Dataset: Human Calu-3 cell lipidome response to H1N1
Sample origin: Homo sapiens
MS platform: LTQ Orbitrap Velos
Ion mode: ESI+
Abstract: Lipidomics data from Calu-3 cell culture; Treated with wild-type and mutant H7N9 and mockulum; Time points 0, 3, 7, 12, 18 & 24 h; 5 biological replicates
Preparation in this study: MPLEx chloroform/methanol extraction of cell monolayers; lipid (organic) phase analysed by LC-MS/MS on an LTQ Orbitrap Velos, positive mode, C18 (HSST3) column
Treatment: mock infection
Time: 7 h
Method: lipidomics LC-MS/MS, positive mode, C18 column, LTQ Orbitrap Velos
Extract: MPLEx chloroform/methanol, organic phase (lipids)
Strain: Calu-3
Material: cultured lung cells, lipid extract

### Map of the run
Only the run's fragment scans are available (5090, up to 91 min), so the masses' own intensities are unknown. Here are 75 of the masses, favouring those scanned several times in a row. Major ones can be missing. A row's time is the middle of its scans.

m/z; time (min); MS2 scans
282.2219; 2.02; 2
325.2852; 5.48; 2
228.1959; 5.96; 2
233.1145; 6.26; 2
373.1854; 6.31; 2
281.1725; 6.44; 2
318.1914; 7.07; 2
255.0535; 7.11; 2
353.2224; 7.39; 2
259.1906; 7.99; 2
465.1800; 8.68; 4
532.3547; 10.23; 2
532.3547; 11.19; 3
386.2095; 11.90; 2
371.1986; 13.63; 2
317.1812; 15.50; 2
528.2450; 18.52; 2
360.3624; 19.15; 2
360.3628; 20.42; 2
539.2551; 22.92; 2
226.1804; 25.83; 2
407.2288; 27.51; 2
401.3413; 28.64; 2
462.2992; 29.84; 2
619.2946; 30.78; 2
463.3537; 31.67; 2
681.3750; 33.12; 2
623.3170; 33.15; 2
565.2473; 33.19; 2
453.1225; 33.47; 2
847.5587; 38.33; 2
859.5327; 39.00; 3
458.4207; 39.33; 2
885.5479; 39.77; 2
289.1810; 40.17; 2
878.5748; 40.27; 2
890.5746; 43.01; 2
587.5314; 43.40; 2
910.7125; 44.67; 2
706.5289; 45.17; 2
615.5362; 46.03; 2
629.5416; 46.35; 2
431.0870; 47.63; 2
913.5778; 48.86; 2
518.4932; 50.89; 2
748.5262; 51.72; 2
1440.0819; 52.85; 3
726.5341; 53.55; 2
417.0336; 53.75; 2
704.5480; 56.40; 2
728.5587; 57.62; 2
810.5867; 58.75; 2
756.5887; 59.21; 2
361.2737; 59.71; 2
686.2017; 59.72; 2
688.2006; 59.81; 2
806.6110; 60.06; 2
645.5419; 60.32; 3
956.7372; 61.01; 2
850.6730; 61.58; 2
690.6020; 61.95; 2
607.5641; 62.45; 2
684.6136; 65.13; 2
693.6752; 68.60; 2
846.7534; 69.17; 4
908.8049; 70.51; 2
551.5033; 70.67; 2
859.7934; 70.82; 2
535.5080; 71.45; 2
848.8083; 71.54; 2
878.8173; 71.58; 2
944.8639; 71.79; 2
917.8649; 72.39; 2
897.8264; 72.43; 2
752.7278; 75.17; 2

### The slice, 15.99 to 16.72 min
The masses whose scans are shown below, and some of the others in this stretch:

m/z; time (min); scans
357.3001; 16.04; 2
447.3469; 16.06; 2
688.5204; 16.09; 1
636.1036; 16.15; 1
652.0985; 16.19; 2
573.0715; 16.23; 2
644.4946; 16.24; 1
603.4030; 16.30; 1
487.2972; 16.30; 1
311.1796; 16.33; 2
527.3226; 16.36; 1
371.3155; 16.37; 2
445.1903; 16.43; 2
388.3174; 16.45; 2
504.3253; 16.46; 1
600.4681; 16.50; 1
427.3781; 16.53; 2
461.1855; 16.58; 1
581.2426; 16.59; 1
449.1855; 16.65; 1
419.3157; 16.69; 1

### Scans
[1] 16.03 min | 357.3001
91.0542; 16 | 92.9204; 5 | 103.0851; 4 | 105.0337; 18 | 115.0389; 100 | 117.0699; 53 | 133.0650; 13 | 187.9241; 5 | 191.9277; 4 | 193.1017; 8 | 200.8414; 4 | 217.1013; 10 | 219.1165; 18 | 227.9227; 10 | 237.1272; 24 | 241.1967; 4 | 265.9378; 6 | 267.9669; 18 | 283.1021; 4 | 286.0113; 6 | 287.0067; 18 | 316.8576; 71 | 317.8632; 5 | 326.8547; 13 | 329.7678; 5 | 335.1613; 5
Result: Assigned product ions: 133.0650 C9H9O+, 117.0699 C9H9+, 115.0389 C5H7O3+, 105.0337 C7H5O+, 91.0542 C7H7+. Best ion formula, uncertain: C21H41O4+. Estimated probability 0.62.

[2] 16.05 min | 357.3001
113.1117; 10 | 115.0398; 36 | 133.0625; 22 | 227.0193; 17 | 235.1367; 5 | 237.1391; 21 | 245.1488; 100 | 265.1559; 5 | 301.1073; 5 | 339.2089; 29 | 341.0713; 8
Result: Best ion formula, uncertain: C21H41O4+. This scan alone may not settle the call. Some main peaks are unassigned, so the spectrum may be mixed.

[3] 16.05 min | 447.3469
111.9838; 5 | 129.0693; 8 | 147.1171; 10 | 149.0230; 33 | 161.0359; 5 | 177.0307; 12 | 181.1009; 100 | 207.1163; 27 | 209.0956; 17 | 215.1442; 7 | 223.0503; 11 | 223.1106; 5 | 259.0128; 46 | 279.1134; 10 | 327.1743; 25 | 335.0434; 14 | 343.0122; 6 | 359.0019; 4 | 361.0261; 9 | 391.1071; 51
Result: Fragment formulas: 209.0956 C15H13O+, 207.1163 C16H15+, 181.1009 C14H13+, 149.0230 C8H5O3+, 147.1171 C11H15+, 129.0693 C10H9+. Best ion formula, uncertain: C28H47O4+. Estimated probability 0.54. Likely class: Benzene and substituted derivatives.

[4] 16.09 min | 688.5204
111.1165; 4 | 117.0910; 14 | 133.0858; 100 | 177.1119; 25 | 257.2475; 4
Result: [M+NH4]+ of C34H70O12; a weak lead is CCCCCCCCCCCCOCCOCCOCCOCCOCCOCCOCCOCCOCCOCCOCCO or something close to it. Estimated probability 0.68. Likely class: Organooxygen compounds.

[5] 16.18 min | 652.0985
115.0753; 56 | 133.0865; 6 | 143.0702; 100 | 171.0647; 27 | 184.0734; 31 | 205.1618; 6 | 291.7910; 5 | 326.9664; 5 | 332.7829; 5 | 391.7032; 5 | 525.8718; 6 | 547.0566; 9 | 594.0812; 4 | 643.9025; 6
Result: Small ions: 143.0702 C7H11O3+, 133.0865 C6H13O3+, 115.0753 C6H11O2+.

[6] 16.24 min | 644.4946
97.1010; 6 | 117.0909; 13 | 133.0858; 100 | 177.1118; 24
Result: Assigned ions: 177.1118 C8H17O4+, 133.0858 C6H13O3+, 117.0909 C6H13O2+. [M+NH4]+ of C32H66O11; a weak lead is CCCCCCCCCCCCOCCOCCOCCOCCOCCOCCOCCOCCOCCOCCO or something close to it. Estimated probability 0.70. Likely class: Organooxygen compounds.

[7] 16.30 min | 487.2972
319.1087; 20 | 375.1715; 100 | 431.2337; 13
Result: Fragment formulas: 431.2337 C25H36O4P+, 375.1715 C21H28O4P+, 319.1087 C17H20O4P+. Likely formula C29H43O4P ([M+H]+, ion C29H44O4P+). Estimated probability 0.94. Likely class: Organic phosphoric acids and derivatives.
Ranked candidates for C29H43O4P [M+H]+:
  CC(C)(C)c1cc2c(c(C(C)(C)C)c1)OP(=O)(O)Oc1c(cc(C(C)(C)C)cc1C(C)(C)C)C2, p=48%
  CC(C)(C)c1ccc2c(C(C)(C)C)c1Cc1c(C(C)(C)C)ccc(c1C(C)(C)C)OP(=O)(O)O2, p=4%
  COP1(=O)Oc2c(cc(C(C)(C)C)cc2C(C)(C)C)-c2cc(C(C)(C)C)cc(C(C)(C)C)c2O1, p=4%
  CC(C)(C)c1cc2c(c(C(C)(C)C)c1)Cc1c(cc(C(C)(C)C)cc1C(C)(C)C)OP(=O)(O)O2, p=4%
  none of these, p=40%

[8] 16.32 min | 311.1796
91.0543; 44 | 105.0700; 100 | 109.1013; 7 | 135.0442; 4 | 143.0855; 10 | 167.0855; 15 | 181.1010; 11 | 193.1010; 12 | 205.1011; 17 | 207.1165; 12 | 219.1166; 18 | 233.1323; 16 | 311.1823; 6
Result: Tentative formulas, best first: C24H23+, score 0.76; C16H27N2O2S+, score 0.23. Under C24H23+: fragment formulas: 105.0700 C8H9+, 91.0543 C7H7+. Losses from the precursor: C6H6 to 233.1323.

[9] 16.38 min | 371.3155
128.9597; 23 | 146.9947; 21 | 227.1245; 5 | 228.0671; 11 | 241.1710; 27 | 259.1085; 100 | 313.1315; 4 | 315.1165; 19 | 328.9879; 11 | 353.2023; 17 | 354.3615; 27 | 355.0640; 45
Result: Composition C22H43O4+; not identified further. This scan alone may not settle the call. Some main peaks are unassigned, so the spectrum may be mixed.

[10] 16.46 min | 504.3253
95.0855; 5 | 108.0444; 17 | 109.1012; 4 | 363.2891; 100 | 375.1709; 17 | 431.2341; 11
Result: Best ion formula, uncertain: C29H47NO4P+. This scan alone may not settle the call.

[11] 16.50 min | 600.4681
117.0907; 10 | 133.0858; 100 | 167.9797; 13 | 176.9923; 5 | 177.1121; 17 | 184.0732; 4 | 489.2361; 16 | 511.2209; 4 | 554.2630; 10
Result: Fragments: 177.1121 C8H17O4+, 133.0858 C6H13O3+, 117.0907 C6H13O2+. Likely Polidocanol, CCCCCCCCCCCCOCCOCCOCCOCCOCCOCCOCCOCCOCCO or a close isomer (C30H62O10, [M+NH4]+). Estimated probability 0.75.

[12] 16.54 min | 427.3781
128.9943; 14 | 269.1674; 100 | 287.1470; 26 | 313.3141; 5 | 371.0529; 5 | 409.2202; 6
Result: Composition C26H51O4+; not identified further. This scan alone may not settle the call. Some main peaks are unassigned, so the spectrum may be mixed.

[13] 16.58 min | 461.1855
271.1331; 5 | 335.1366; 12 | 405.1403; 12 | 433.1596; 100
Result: Best ion formula, uncertain: C21H35O7P2+. This ion alone may not settle the call. Some main peaks are unassigned, so the spectrum may be mixed.

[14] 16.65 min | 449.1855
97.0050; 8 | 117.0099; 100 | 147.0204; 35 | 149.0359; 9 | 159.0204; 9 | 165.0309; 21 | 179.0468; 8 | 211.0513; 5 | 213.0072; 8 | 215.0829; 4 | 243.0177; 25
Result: Fragments: 243.0177 C6H13O6P2+, 147.0204 C5H8O3P+. Best ion formula, uncertain: C20H35O7P2+. Estimated probability 0.58.

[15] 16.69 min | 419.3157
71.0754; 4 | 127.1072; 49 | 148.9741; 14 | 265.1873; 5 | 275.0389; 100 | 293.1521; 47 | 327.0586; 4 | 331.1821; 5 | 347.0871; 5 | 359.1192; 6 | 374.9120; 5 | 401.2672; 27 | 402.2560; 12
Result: Composition C26H43O4+; not identified further. This scan alone may not settle the call. Some main peaks are unassigned, so the spectrum may be mixed.

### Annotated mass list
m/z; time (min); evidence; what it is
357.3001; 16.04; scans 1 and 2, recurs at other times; tentatively C21H41O4+ (perhaps background, or a peak's tail)
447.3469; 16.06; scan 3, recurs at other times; tentatively C28H47O4+ (perhaps background, or a peak's tail)
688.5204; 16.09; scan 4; tentatively CCCCCCCCCCCCOCCOCCOCCOCCOCCOCCOCCOCCOCCOCCOCCO or an isomer, C34H70O12 [M+NH4]+, usually a lab contaminant
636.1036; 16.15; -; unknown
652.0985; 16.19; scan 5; unknown
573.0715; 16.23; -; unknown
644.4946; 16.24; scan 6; tentatively CCCCCCCCCCCCOCCOCCOCCOCCOCCOCCOCCOCCOCCOCCO or an isomer, C32H66O11 [M+NH4]+, usually a lab contaminant
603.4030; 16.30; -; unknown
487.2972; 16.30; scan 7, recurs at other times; probably C29H43O4P [M+H]+ (perhaps background, or a peak's tail)
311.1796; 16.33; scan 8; unknown
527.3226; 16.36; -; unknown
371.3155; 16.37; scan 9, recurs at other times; probably C22H43O4+ (the spectrum may be mixed) (perhaps background, or a peak's tail)
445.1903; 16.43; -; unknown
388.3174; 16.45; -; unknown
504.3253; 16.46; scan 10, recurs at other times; tentatively C29H47NO4P+ (perhaps background, or a peak's tail)
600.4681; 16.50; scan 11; likely Polidocanol or an isomer, C30H62O10 [M+NH4]+, usually a lab contaminant
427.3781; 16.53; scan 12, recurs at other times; probably C26H51O4+ (the spectrum may be mixed) (perhaps background, or a peak's tail)
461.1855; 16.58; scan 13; tentatively C21H35O7P2+ (the spectrum may be mixed)
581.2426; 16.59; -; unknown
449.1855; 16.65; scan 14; tentatively C20H35O7P2+
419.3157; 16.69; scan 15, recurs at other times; probably C26H43O4+ (the spectrum may be mixed) (perhaps background, or a peak's tail)